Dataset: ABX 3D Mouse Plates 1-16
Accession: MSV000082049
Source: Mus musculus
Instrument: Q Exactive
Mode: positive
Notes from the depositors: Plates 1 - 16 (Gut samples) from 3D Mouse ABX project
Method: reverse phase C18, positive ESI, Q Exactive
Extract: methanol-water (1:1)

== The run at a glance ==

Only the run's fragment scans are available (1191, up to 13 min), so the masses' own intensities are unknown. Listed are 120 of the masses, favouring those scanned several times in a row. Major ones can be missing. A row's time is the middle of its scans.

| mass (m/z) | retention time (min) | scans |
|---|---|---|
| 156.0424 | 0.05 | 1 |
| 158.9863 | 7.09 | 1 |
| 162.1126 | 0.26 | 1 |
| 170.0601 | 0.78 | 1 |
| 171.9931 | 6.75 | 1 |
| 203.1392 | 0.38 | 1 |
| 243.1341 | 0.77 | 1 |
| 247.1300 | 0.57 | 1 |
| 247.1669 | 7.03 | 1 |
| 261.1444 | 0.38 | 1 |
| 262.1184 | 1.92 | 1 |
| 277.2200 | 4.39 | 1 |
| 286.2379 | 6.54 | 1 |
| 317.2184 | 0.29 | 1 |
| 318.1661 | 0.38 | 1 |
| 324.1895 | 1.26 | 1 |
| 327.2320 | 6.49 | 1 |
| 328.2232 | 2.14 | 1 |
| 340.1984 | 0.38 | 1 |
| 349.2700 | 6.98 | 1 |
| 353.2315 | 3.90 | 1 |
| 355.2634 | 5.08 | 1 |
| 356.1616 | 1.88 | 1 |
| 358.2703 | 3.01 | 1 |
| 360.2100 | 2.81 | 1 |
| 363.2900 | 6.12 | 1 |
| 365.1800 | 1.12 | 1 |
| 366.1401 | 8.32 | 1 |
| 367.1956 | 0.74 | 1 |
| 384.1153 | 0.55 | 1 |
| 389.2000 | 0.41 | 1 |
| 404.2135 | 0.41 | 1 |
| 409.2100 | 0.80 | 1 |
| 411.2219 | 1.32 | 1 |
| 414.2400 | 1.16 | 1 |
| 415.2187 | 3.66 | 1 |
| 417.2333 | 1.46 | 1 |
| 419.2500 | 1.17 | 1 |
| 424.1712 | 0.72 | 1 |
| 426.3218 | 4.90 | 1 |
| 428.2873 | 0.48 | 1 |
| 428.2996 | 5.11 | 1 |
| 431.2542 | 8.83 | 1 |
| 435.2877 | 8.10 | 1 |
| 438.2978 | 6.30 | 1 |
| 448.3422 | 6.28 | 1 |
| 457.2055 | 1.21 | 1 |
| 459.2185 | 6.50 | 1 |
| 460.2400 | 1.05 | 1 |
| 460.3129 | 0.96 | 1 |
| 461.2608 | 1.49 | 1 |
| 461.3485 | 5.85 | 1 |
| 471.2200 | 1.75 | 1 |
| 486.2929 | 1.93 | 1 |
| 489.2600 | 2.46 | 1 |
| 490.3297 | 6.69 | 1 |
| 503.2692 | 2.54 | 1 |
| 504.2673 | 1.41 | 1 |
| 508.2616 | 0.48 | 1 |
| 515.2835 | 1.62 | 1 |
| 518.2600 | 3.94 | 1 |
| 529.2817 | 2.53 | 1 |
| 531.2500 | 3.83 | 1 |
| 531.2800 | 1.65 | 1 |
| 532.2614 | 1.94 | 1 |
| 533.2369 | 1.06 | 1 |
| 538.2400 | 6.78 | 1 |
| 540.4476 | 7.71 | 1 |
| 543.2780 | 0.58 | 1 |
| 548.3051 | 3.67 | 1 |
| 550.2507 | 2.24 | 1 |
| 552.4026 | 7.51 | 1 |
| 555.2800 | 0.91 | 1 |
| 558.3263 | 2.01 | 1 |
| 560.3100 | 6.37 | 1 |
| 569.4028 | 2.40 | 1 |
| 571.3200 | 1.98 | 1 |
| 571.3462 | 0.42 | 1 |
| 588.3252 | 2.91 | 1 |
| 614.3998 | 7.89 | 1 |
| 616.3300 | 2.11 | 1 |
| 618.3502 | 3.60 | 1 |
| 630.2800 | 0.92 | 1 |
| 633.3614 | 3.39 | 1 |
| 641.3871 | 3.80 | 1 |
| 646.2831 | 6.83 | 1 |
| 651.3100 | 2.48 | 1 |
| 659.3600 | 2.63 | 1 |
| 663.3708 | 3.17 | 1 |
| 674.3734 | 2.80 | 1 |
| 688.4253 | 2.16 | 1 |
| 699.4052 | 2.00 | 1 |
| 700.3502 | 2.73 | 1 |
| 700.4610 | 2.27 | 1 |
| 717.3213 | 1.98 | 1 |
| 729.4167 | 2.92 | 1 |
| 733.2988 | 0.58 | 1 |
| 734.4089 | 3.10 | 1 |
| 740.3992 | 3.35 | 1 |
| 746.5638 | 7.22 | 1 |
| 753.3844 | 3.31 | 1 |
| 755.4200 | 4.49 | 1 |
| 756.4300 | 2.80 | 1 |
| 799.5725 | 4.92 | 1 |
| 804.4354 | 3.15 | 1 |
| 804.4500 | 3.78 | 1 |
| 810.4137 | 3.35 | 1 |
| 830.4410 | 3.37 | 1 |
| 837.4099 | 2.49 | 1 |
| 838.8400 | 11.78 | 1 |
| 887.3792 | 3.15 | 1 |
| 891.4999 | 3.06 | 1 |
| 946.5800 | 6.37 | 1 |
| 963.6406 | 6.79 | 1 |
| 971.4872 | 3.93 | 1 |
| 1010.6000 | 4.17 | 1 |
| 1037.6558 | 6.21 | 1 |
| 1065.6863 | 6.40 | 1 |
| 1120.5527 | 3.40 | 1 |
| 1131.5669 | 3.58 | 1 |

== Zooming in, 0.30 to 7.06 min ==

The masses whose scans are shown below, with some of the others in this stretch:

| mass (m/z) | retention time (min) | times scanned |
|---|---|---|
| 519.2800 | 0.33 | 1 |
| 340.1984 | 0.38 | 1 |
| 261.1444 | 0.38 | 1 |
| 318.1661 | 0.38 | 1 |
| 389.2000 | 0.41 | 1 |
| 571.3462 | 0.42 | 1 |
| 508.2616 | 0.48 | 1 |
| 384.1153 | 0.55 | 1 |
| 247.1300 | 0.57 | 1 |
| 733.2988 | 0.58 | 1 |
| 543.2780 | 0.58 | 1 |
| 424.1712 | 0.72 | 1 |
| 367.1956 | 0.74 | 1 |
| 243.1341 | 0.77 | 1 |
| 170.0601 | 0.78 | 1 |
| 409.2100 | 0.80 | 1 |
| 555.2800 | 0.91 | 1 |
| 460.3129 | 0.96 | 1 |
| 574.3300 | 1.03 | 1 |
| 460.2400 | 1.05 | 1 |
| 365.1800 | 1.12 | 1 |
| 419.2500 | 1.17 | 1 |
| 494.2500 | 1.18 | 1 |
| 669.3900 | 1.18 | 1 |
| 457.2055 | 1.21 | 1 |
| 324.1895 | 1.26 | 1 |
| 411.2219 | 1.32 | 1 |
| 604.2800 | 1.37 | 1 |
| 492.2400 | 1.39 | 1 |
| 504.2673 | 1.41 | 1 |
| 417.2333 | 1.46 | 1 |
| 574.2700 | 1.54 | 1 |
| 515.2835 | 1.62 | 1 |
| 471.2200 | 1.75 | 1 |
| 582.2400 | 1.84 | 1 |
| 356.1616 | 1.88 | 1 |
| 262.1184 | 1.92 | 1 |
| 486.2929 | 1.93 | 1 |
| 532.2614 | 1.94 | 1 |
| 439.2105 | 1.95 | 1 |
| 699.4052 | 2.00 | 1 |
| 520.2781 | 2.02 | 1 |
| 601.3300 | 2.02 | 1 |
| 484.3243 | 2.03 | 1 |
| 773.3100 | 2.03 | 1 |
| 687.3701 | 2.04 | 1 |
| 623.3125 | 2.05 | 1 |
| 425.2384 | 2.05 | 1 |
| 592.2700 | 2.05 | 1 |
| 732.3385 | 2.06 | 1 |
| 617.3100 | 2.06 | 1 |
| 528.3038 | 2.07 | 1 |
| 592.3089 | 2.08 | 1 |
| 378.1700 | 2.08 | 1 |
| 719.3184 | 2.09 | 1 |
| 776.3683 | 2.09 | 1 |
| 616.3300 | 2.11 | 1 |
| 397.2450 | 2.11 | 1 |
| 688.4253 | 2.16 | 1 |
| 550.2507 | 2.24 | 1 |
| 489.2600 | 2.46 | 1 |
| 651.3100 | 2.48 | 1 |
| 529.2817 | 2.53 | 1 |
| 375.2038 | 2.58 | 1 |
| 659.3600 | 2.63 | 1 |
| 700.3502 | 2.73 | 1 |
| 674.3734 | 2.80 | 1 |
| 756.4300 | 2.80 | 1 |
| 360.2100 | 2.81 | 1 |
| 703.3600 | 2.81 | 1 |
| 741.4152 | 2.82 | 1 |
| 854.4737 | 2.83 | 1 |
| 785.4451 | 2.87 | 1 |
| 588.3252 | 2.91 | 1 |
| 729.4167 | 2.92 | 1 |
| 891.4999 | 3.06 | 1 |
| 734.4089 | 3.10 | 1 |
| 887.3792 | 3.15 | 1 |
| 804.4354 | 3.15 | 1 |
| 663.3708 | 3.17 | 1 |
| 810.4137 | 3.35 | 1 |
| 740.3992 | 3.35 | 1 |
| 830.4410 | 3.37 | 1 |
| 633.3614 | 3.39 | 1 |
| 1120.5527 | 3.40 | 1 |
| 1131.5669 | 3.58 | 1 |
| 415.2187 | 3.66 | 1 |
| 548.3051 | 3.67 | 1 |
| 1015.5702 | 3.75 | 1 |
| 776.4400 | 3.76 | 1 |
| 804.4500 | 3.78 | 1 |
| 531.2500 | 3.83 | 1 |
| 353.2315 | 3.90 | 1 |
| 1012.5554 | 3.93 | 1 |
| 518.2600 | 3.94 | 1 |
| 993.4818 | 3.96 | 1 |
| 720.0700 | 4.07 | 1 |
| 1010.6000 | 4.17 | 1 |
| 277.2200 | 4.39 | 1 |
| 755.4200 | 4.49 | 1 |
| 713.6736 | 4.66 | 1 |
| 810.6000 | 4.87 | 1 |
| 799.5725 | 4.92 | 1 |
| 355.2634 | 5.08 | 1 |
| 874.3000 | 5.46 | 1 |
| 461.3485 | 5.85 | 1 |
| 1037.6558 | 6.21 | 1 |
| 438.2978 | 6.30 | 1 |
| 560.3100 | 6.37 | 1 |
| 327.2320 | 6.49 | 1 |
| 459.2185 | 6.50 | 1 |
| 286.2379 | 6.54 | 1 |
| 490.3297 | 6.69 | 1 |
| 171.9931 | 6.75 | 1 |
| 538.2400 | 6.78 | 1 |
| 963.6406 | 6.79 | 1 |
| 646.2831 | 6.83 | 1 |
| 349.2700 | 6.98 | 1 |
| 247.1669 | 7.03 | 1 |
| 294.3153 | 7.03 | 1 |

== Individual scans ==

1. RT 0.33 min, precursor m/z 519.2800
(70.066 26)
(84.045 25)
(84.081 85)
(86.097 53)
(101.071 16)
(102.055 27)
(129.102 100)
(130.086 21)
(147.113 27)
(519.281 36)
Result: By mass alone: 147.113 C6H15N2O2+, 130.086 C6H12NO2+, 102.055 C4H8NO2+, 101.071 C4H9N2O+, 86.097 C5H12N+, 84.081 C5H10N+, 84.045 C4H6NO+, 70.066 C4H8N+. Often a marker: 86.097 (leucine or isoleucine immonium), 84.081 (lysine or pipecolate immonium), 84.045 (glutamate or glutamine fragment); isomers are possible. No formula scored well. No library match.

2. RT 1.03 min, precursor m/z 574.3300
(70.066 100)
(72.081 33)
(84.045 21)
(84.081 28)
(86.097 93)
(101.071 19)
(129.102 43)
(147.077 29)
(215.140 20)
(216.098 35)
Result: By mass alone: 147.077 C5H11N2O3+, 101.071 C4H9N2O+, 86.097 C5H12N+, 84.081 C5H10N+, 84.045 C4H6NO+, 72.081 C4H10N+, 70.066 C4H8N+. Often a marker: 86.097 (leucine or isoleucine immonium), 84.081 (lysine or pipecolate immonium), 84.045 (glutamate or glutamine fragment); isomers are possible. No formula scored well. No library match.

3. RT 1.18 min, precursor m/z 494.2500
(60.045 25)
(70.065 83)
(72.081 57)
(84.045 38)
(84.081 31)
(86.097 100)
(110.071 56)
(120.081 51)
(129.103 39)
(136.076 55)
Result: By mass alone: 136.076 C8H10NO+, 120.081 C8H10N+, 110.071 C5H8N3+, 86.097 C5H12N+, 84.081 C5H10N+, 84.045 C4H6NO+, 72.081 C4H10N+, 70.065 C4H8N+, 60.045 C2H6NO+. Often a marker: 136.076 (tyrosine immonium), 120.081 (phenylalanine immonium), 110.071 (histidine immonium); isomers are possible. Tentative formulas, best first: C24H36N3O8+, score 0.27; C25H40N3O3S2+, score 0.12. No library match.

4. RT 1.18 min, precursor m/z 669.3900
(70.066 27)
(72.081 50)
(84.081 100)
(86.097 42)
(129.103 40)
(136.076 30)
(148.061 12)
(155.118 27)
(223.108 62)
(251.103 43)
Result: By mass alone: 155.118 C8H15N2O+, 136.076 C8H10NO+, 86.097 C5H12N+, 84.081 C5H10N+, 72.081 C4H10N+, 70.066 C4H8N+. Often a marker: 136.076 (tyrosine immonium), 86.097 (leucine or isoleucine immonium), 84.081 (lysine or pipecolate immonium); isomers are possible. No formula scored well. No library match.

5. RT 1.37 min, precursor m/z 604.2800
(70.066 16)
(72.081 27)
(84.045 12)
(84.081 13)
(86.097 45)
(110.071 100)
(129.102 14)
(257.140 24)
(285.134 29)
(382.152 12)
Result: By mass alone: 110.071 C5H8N3+, 86.097 C5H12N+, 84.081 C5H10N+, 84.045 C4H6NO+, 72.081 C4H10N+, 70.066 C4H8N+. Often a marker: 110.071 (histidine immonium), 86.097 (leucine or isoleucine immonium), 70.066 (proline immonium); isomers are possible. No formula scored well. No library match.

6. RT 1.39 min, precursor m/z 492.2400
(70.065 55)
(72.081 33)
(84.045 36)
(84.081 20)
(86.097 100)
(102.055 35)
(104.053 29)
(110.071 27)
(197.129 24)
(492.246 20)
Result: By mass alone: 110.071 C5H8N3+, 102.055 C4H8NO2+, 86.097 C5H12N+, 84.081 C5H10N+, 84.045 C4H6NO+, 72.081 C4H10N+, 70.065 C4H8N+. Often a marker: 110.071 (histidine immonium), 86.097 (leucine or isoleucine immonium), 84.081 (lysine or pipecolate immonium); isomers are possible. No formula scored well. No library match.

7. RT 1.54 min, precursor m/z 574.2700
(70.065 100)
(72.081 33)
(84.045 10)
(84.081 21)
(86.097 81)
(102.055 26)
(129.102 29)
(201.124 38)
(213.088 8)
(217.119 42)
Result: Likely formula C24H39N5O11 ([M+H]+, ion C24H40N5O11+). Class: Polypeptides.
Peak formulas, by exact mass:
70.065 C4H8N+
72.081 C4H10N+
84.045 C4H6NO+
84.081 C5H10N+
86.097 C5H12N+
102.055 C4H8NO2+
201.124 C9H17N2O3+
213.088 C9H13N2O4+
217.119 C9H17N2O4+

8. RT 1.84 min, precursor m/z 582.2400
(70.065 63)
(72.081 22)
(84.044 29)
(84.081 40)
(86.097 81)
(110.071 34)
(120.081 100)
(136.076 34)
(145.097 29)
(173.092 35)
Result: By mass alone: 173.092 C7H13N2O3+, 145.097 C6H13N2O2+, 136.076 C8H10NO+, 120.081 C8H10N+, 110.071 C5H8N3+, 86.097 C5H12N+, 84.081 C5H10N+, 84.044 C4H6NO+, 72.081 C4H10N+, 70.065 C4H8N+. Often a marker: 136.076 (tyrosine immonium), 120.081 (phenylalanine immonium), 110.071 (histidine immonium); isomers are possible. No formula scored well. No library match.

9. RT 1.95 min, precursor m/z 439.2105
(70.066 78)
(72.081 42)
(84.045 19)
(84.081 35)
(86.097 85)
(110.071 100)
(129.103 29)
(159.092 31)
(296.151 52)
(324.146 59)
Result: Likely NC(Cc1cnc[nH]1)C(=O)NC(Cc1c[nH]c2ccccc12)C(=O)N1CCCC1C(=O)O or a close isomer (C22H26N6O4, [M+H]+). Class: Carboxylic acids and derivatives.
Peak formulas, by exact mass:
70.066 C4H8N+
72.081 C4H10N+
84.045 C4H6NO+
84.081 C5H10N+
86.097 C5H12N+
110.071 C5H8N3+
159.092 C10H11N2+
296.151 C16H18N5O+
324.146 C17H18N5O2+

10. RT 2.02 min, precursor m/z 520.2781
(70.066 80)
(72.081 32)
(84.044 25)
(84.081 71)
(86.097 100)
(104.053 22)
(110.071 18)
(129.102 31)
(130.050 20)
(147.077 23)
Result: By mass alone: 147.077 C5H11N2O3+, 130.050 C5H8NO3+, 110.071 C5H8N3+, 86.097 C5H12N+, 84.081 C5H10N+, 84.044 C4H6NO+, 72.081 C4H10N+, 70.066 C4H8N+. Often a marker: 110.071 (histidine immonium), 86.097 (leucine or isoleucine immonium), 84.081 (lysine or pipecolate immonium); isomers are possible. Tentative formulas, best first: C23H43N3O8P+, score 0.10. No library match.

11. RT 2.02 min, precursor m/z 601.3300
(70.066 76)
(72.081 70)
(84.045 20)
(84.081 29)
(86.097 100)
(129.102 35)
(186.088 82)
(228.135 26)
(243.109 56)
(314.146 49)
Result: By mass alone: 86.097 C5H12N+, 84.081 C5H10N+, 84.045 C4H6NO+, 72.081 C4H10N+, 70.066 C4H8N+. Often a marker: 86.097 (leucine or isoleucine immonium), 84.081 (lysine or pipecolate immonium), 84.045 (glutamate or glutamine fragment); isomers are possible. No formula scored well. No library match.

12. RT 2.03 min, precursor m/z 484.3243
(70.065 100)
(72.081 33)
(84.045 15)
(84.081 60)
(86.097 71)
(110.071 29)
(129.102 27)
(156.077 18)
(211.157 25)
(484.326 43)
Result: Likely formula C22H41N7O5 ([M+H]+, ion C22H42N7O5+).
Peak formulas, by exact mass:
70.065 C4H8N+
72.081 C4H10N+
84.045 C4H6NO+
84.081 C5H10N+
86.097 C5H12N+
110.071 C5H8N3+
156.077 C6H10N3O2+
484.326 C22H42N7O5+ (precursor)

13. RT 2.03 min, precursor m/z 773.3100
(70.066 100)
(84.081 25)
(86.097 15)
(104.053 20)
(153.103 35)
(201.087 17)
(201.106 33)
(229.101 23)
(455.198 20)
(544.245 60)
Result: By mass alone: 153.103 C8H13N2O+, 86.097 C5H12N+, 84.081 C5H10N+, 70.066 C4H8N+. Often a marker: 84.081 (lysine or pipecolate immonium), 70.066 (proline immonium); isomers are possible. No formula scored well. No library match.

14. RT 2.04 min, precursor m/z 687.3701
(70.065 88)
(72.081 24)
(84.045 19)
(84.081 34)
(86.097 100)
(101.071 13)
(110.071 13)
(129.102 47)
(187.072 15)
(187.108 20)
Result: By mass alone: 110.071 C5H8N3+, 101.071 C4H9N2O+, 86.097 C5H12N+, 84.081 C5H10N+, 84.045 C4H6NO+, 72.081 C4H10N+, 70.065 C4H8N+. Often a marker: 86.097 (leucine or isoleucine immonium), 84.081 (lysine or pipecolate immonium), 84.045 (glutamate or glutamine fragment); isomers are possible. No formula scored well. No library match.

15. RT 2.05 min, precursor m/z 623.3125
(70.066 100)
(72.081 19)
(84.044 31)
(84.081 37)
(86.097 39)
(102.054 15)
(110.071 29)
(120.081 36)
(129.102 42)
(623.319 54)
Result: By mass alone: 120.081 C8H10N+, 110.071 C5H8N3+, 102.054 C4H8NO2+, 86.097 C5H12N+, 84.081 C5H10N+, 84.044 C4H6NO+, 72.081 C4H10N+, 70.066 C4H8N+. Often a marker: 120.081 (phenylalanine immonium), 110.071 (histidine immonium), 86.097 (leucine or isoleucine immonium); isomers are possible. Tentative formulas, best first: C30H47N4O8S+, score 0.12. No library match.

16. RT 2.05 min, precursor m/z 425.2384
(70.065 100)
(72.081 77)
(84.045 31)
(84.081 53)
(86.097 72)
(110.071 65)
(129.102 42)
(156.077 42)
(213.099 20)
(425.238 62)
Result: Ion formula probably C18H34N4NaO6+. This scan alone may not settle the call.
Peak formulas, by exact mass:
70.065 C4H8N+
72.081 C4H10N+
84.045 C4H6NO+
84.081 C5H10N+
86.097 C5H12N+
110.071 C5H8N3+
156.077 C6H10N3O2+
213.099 C8H13N4O3+
425.238 C18H34N4NaO6+ (precursor)

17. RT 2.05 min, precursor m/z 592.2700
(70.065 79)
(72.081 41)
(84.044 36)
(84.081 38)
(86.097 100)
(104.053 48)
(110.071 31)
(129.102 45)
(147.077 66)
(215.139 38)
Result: Ion formula probably C26H38N7O9+. This ion alone may not settle the call.
Peak formulas, by exact mass:
70.065 C4H8N+
72.081 C4H10N+
84.044 C4H6NO+
84.081 C5H10N+
86.097 C5H12N+
110.071 C5H8N3+
147.077 C5H11N2O3+
215.139 C10H19N2O3+

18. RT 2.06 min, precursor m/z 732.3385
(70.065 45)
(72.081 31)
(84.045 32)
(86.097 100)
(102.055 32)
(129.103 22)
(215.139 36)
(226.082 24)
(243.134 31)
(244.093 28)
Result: Ion formula probably C30H50N7O14+.
Peak formulas, by exact mass:
70.065 C4H8N+
72.081 C4H10N+
84.045 C4H6NO+
86.097 C5H12N+
102.055 C4H8NO2+
215.139 C10H19N2O3+
226.082 C9H12N3O4+
243.134 C11H19N2O4+
244.093 C9H14N3O5+

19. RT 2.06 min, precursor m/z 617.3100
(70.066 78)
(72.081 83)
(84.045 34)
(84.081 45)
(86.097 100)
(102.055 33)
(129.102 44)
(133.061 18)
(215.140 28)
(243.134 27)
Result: By mass alone: 102.055 C4H8NO2+, 86.097 C5H12N+, 84.081 C5H10N+, 84.045 C4H6NO+, 72.081 C4H10N+, 70.066 C4H8N+. Often a marker: 86.097 (leucine or isoleucine immonium), 84.081 (lysine or pipecolate immonium), 84.045 (glutamate or glutamine fragment); isomers are possible. Tentative formulas, best first: C29H49N2O10S+, score 0.27. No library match.

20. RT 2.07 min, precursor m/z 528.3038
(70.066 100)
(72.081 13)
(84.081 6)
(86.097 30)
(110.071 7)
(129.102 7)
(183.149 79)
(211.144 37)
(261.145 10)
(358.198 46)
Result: Ion formula probably C24H42N5O8+.
Peak formulas, by exact mass:
70.066 C4H8N+
72.081 C4H10N+
84.081 C5H10N+
86.097 C5H12N+
110.071 C5H8N3+
183.149 C10H19N2O+
211.144 C11H19N2O2+
261.145 C11H21N2O5+
358.198 C16H28N3O6+

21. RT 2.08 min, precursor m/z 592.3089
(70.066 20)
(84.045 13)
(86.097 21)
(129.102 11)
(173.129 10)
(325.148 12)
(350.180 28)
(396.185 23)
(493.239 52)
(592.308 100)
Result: Ion formula probably C25H43N7NaO8+.
Peak formulas, by exact mass:
70.066 C4H8N+
84.045 C4H6NO+
86.097 C5H12N+
173.129 C8H17N2O2+
493.239 C20H34N6NaO7+ (loss of C5H9NO)
592.308 C25H43N7NaO8+ (precursor)

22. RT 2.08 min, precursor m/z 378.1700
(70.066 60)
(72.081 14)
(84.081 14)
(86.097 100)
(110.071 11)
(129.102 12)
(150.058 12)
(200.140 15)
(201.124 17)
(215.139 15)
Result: Likely formula C15H27N3O6S ([M+H]+, ion C15H28N3O6S+). Class: Polypeptides.
Peak formulas, by exact mass:
70.066 C4H8N+
72.081 C4H10N+
84.081 C5H10N+
86.097 C5H12N+
110.071 C5H8N3+
150.058 C5H12NO2S+
200.140 C9H18N3O2+
201.124 C9H17N2O3+
215.139 C10H19N2O3+
Candidates for C15H27N3O6S [M+H]+, with the chance of each:
Ile-Asp-Met, CCC(C)C(N)C(=O)NC(CC(=O)O)C(=O)NC(CCSC)C(=O)O 7%
Leu-Asp-Met, CSCCC(NC(=O)C(CC(=O)O)NC(=O)C(N)CC(C)C)C(=O)O 4%
not listed 89%

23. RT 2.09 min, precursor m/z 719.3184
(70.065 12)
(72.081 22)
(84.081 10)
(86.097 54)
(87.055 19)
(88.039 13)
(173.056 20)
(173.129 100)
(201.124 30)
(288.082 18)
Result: Ion formula probably C28H47N8O14+.
Peak formulas, by exact mass:
70.065 C4H8N+
72.081 C4H10N+
84.081 C5H10N+
86.097 C5H12N+
87.055 C3H7N2O+
88.039 C3H6NO2+
173.056 C6H9N2O4+
173.129 C8H17N2O2+
201.124 C9H17N2O3+

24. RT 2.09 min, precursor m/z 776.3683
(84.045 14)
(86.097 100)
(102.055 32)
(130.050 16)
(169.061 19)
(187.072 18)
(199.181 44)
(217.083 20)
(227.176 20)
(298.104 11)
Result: By mass alone: 169.061 C7H9N2O3+, 130.050 C5H8NO3+, 102.055 C4H8NO2+, 86.097 C5H12N+, 84.045 C4H6NO+. Often a marker: 86.097 (leucine or isoleucine immonium); isomers are possible. No formula scored well. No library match.

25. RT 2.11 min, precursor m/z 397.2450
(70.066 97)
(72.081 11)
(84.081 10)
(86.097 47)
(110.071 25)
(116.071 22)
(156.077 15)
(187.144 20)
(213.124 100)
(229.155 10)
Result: Likely formula C19H32N4O5 ([M+H]+, ion C19H33N4O5+). Class: Polypeptides.
Peak formulas, by exact mass:
70.066 C4H8N+
72.081 C4H10N+
84.081 C5H10N+
86.097 C5H12N+
110.071 C5H8N3+
116.071 C5H10NO2+
156.077 C6H10N3O2+
187.144 C9H19N2O2+
213.124 C10H17N2O3+
229.155 C11H21N2O3+

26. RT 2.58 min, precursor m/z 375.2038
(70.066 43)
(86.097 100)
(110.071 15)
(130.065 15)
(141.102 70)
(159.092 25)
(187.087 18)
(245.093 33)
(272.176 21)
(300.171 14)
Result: [M+H]+ of C19H26N4O4; a weak lead is CCC(C)C(N)C(=O)NC(Cc1c[nH]c2ccccc12)C(=O)NCC(=O)O or something close to it. Class: Polypeptides.
Peak formulas, by exact mass:
70.066 C4H8N+
86.097 C5H12N+
110.071 C5H8N3+
130.065 C9H8N+
141.102 C7H13N2O+
159.092 C10H11N2+
187.087 C11H11N2O+
245.093 C13H13N2O3+
272.176 C16H22N3O+
300.171 C17H22N3O2+ (loss of C2H5NO2)

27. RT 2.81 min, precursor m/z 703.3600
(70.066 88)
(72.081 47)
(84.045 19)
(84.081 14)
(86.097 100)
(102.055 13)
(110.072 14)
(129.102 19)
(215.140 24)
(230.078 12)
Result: By mass alone: 110.072 C5H8N3+, 102.055 C4H8NO2+, 86.097 C5H12N+, 84.081 C5H10N+, 84.045 C4H6NO+, 72.081 C4H10N+, 70.066 C4H8N+. Often a marker: 86.097 (leucine or isoleucine immonium), 84.045 (glutamate or glutamine fragment), 70.066 (proline immonium); isomers are possible. No formula scored well. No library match.

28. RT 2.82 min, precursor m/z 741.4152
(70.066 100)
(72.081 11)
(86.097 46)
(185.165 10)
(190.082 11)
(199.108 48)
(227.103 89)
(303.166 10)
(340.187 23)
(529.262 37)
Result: Likely formula C33H56N8O11 ([M+H]+, ion C33H57N8O11+). Class: Polypeptides.
Peak formulas, by exact mass:
70.066 C4H8N+
72.081 C4H10N+
86.097 C5H12N+
185.165 C10H21N2O+
190.082 C6H12N3O4+
199.108 C9H15N2O3+
227.103 C10H15N2O4+
303.166 C12H23N4O5+
529.262 C22H37N6O9+

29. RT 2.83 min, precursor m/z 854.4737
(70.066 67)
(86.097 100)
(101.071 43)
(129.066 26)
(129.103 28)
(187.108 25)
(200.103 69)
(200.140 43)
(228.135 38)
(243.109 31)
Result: Likely formula C37H63N11O12 ([M+H]+, ion C37H64N11O12+).
Peak formulas, by exact mass:
70.066 C4H8N+
86.097 C5H12N+
101.071 C4H9N2O+
129.066 C5H9N2O2+
187.108 C8H15N2O3+
200.103 C8H14N3O3+
200.140 C9H18N3O2+
228.135 C10H18N3O3+
243.109 C9H15N4O4+

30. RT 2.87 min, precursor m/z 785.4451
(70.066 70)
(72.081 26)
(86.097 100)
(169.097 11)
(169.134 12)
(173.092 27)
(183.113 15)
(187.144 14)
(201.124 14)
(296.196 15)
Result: By mass alone: 173.092 C7H13N2O3+, 169.134 C9H17N2O+, 169.097 C8H13N2O2+, 86.097 C5H12N+, 72.081 C4H10N+, 70.066 C4H8N+. Often a marker: 86.097 (leucine or isoleucine immonium), 70.066 (proline immonium); isomers are possible. No formula scored well. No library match.

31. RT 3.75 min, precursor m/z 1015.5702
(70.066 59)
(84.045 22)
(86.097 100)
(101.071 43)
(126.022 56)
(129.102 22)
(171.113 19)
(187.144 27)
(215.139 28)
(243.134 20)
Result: By mass alone: 171.113 C8H15N2O2+, 101.071 C4H9N2O+, 86.097 C5H12N+, 84.045 C4H6NO+, 70.066 C4H8N+. Often a marker: 86.097 (leucine or isoleucine immonium), 84.045 (glutamate or glutamine fragment), 70.066 (proline immonium); isomers are possible. No formula scored well. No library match.

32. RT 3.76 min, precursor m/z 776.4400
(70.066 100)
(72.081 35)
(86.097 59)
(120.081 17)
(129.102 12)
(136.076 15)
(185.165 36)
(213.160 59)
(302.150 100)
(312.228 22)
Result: By mass alone: 136.076 C8H10NO+, 120.081 C8H10N+, 86.097 C5H12N+, 72.081 C4H10N+, 70.066 C4H8N+. Often a marker: 120.081 (phenylalanine immonium), 86.097 (leucine or isoleucine immonium), 70.066 (proline immonium); isomers are possible. No formula scored well. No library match.

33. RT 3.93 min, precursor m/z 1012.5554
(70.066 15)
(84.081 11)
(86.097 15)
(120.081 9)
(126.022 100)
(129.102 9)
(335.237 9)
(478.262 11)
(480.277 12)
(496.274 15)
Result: By mass alone: 120.081 C8H10N+, 86.097 C5H12N+, 84.081 C5H10N+, 70.066 C4H8N+. No formula scored well. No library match.

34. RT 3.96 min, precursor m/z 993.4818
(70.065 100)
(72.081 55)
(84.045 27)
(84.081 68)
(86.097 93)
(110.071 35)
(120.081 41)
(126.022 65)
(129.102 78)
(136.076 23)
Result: By mass alone: 136.076 C8H10NO+, 120.081 C8H10N+, 110.071 C5H8N3+, 86.097 C5H12N+, 84.081 C5H10N+, 84.045 C4H6NO+, 72.081 C4H10N+, 70.065 C4H8N+. Often a marker: 136.076 (tyrosine immonium), 120.081 (phenylalanine immonium), 110.071 (histidine immonium); isomers are possible. No formula scored well. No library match.

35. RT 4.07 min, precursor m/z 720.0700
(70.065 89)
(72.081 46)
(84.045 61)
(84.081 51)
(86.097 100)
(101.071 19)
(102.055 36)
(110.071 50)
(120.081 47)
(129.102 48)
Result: By mass alone: 120.081 C8H10N+, 110.071 C5H8N3+, 102.055 C4H8NO2+, 101.071 C4H9N2O+, 86.097 C5H12N+, 84.081 C5H10N+, 84.045 C4H6NO+, 72.081 C4H10N+, 70.065 C4H8N+. Often a marker: 120.081 (phenylalanine immonium), 110.071 (histidine immonium), 86.097 (leucine or isoleucine immonium); isomers are possible. No formula scored well. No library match.

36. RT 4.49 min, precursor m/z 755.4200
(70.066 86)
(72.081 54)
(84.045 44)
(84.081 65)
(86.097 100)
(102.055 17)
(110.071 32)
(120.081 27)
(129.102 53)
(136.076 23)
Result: By mass alone: 136.076 C8H10NO+, 120.081 C8H10N+, 110.071 C5H8N3+, 102.055 C4H8NO2+, 86.097 C5H12N+, 84.081 C5H10N+, 84.045 C4H6NO+, 72.081 C4H10N+, 70.066 C4H8N+. Often a marker: 136.076 (tyrosine immonium), 120.081 (phenylalanine immonium), 110.071 (histidine immonium); isomers are possible. No formula scored well. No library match.

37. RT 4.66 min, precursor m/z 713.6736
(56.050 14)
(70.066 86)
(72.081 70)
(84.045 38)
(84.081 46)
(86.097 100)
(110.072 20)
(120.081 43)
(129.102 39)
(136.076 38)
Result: By mass alone: 136.076 C8H10NO+, 120.081 C8H10N+, 110.072 C5H8N3+, 86.097 C5H12N+, 84.081 C5H10N+, 84.045 C4H6NO+, 72.081 C4H10N+, 70.066 C4H8N+, 56.050 C3H6N+. Often a marker: 136.076 (tyrosine immonium), 120.081 (phenylalanine immonium), 110.072 (histidine immonium); isomers are possible. No formula scored well. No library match.

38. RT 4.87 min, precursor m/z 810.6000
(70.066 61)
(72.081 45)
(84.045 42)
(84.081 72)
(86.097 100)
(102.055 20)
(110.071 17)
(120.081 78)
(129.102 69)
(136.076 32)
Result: By mass alone: 136.076 C8H10NO+, 120.081 C8H10N+, 110.071 C5H8N3+, 102.055 C4H8NO2+, 86.097 C5H12N+, 84.081 C5H10N+, 84.045 C4H6NO+, 72.081 C4H10N+, 70.066 C4H8N+. Often a marker: 136.076 (tyrosine immonium), 120.081 (phenylalanine immonium), 110.071 (histidine immonium); isomers are possible. No formula scored well. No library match.

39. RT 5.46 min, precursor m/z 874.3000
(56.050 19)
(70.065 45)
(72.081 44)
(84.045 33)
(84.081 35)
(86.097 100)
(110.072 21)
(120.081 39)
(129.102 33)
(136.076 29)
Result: By mass alone: 136.076 C8H10NO+, 120.081 C8H10N+, 110.072 C5H8N3+, 86.097 C5H12N+, 84.081 C5H10N+, 84.045 C4H6NO+, 72.081 C4H10N+, 70.065 C4H8N+, 56.050 C3H6N+. Often a marker: 136.076 (tyrosine immonium), 120.081 (phenylalanine immonium), 110.072 (histidine immonium); isomers are possible. No formula scored well. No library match.

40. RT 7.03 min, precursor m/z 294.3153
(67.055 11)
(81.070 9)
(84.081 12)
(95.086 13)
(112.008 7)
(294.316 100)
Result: Likely formula C20H39N ([M+H]+, ion C20H40N+).
Peak formulas, by exact mass:
67.055 C5H7+
81.070 C6H9+
84.081 C5H10N+
95.086 C7H11+
294.316 C20H40N+ (precursor)

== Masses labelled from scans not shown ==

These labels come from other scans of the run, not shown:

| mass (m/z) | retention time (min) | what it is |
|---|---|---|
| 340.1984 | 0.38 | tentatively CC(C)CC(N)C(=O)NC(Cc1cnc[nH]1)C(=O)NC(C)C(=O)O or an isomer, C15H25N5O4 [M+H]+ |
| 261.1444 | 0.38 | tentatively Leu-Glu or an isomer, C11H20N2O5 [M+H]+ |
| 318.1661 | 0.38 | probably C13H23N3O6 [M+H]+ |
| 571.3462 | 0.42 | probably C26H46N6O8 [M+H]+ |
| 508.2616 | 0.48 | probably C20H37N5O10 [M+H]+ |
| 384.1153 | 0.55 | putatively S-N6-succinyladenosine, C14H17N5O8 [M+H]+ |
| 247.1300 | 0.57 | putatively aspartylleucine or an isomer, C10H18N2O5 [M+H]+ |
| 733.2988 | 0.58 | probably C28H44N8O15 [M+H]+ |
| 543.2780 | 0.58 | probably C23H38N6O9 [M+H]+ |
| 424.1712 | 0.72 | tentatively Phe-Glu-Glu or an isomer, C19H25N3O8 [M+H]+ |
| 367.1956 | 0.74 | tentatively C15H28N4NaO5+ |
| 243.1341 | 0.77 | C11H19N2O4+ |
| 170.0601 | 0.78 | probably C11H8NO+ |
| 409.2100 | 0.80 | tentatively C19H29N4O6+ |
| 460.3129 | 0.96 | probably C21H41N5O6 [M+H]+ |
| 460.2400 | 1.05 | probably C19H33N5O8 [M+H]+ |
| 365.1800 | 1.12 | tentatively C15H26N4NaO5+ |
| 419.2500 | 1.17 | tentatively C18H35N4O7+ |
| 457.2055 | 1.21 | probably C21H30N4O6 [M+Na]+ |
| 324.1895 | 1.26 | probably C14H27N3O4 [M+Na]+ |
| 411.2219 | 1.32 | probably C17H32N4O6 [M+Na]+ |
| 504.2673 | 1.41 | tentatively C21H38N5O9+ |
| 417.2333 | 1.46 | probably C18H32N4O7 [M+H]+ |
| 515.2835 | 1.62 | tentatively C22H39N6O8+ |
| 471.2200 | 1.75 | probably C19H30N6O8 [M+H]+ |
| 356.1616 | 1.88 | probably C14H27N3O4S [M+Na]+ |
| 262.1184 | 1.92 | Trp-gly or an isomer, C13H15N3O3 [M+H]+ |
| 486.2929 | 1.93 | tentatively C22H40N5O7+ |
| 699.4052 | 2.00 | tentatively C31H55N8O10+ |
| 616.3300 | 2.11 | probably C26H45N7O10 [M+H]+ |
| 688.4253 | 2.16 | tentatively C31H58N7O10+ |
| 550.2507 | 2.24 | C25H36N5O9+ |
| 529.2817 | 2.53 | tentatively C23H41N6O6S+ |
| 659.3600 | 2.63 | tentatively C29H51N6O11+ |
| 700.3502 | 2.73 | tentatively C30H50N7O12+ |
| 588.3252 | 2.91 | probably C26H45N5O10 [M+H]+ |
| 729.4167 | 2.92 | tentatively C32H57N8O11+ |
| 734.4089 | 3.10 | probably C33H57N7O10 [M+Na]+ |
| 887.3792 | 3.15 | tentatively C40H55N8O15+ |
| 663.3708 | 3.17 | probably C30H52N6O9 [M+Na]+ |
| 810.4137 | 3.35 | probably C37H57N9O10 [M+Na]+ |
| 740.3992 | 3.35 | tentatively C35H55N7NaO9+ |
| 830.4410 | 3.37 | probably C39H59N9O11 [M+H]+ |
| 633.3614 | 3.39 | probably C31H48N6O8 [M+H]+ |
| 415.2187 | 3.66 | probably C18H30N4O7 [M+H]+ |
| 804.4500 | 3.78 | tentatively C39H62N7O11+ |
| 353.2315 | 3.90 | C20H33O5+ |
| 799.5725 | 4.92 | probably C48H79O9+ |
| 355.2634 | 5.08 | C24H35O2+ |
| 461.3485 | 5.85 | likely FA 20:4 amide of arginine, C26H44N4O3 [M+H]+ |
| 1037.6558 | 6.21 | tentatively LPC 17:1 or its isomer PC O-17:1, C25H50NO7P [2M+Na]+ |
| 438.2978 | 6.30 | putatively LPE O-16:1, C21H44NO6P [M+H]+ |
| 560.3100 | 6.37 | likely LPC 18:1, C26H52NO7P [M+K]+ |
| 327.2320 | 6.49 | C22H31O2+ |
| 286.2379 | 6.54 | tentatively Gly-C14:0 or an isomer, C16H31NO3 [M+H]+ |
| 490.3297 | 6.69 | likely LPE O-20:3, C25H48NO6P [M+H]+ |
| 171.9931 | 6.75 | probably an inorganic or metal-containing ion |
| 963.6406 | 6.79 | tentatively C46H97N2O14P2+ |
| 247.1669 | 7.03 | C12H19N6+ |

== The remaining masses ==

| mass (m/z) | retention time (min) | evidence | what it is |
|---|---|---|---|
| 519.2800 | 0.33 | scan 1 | unassigned |
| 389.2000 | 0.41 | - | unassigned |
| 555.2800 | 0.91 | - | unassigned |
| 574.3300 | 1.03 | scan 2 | unassigned |
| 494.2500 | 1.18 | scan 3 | unassigned |
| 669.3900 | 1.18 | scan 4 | unassigned |
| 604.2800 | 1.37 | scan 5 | unassigned |
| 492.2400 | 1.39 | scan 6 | unassigned |
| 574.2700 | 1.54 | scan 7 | probably C24H39N5O11 [M+H]+ |
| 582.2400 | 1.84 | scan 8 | unassigned |
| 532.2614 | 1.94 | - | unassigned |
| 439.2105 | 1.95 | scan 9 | likely NC(Cc1cnc[nH]1)C(=O)NC(Cc1c[nH]c2ccccc12)C(=O)N1CCCC1C(=O)O or an isomer, C22H26N6O4 [M+H]+ |
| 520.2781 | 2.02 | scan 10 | unassigned |
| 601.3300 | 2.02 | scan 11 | unassigned |
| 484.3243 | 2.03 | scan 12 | probably C22H41N7O5 [M+H]+ |
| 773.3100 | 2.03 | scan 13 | unassigned |
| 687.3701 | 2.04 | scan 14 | unassigned |
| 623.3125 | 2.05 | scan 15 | unassigned |
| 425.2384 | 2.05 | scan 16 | tentatively C18H34N4NaO6+ |
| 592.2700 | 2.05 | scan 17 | tentatively C26H38N7O9+ |
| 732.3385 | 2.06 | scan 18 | tentatively C30H50N7O14+ |
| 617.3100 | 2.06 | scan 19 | unassigned |
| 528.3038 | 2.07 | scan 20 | tentatively C24H42N5O8+ |
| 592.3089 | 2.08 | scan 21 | tentatively C25H43N7NaO8+ |
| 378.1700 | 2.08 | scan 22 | probably C15H27N3O6S [M+H]+ |
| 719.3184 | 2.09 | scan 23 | tentatively C28H47N8O14+ |
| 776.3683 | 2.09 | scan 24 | unassigned |
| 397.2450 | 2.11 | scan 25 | probably C19H32N4O5 [M+H]+ |
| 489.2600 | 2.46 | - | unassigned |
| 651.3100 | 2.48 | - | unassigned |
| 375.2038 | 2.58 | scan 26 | tentatively CCC(C)C(N)C(=O)NC(Cc1c[nH]c2ccccc12)C(=O)NCC(=O)O or an isomer, C19H26N4O4 [M+H]+ |
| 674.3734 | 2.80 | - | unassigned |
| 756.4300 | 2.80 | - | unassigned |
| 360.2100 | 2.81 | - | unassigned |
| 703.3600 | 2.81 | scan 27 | unassigned |
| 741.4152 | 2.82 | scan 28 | probably C33H56N8O11 [M+H]+ |
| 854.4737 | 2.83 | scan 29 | probably C37H63N11O12 [M+H]+ |
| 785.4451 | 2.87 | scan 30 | unassigned |
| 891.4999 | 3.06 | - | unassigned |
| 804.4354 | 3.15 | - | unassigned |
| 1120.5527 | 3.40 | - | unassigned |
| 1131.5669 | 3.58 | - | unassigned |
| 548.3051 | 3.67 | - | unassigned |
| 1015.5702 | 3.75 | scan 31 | unassigned |
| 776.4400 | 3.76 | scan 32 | unassigned |
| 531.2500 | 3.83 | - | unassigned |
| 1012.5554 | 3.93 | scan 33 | unassigned |
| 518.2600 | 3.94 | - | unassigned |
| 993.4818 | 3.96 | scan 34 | unassigned |
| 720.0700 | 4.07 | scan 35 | unassigned |
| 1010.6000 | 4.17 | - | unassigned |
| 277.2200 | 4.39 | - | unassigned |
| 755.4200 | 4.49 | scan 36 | unassigned |
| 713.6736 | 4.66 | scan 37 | unassigned |
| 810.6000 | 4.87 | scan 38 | unassigned |
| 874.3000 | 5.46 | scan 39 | unassigned |
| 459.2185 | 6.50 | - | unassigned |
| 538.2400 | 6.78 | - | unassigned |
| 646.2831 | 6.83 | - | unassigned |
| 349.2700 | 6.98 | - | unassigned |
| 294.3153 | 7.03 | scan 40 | probably C20H39N [M+H]+ |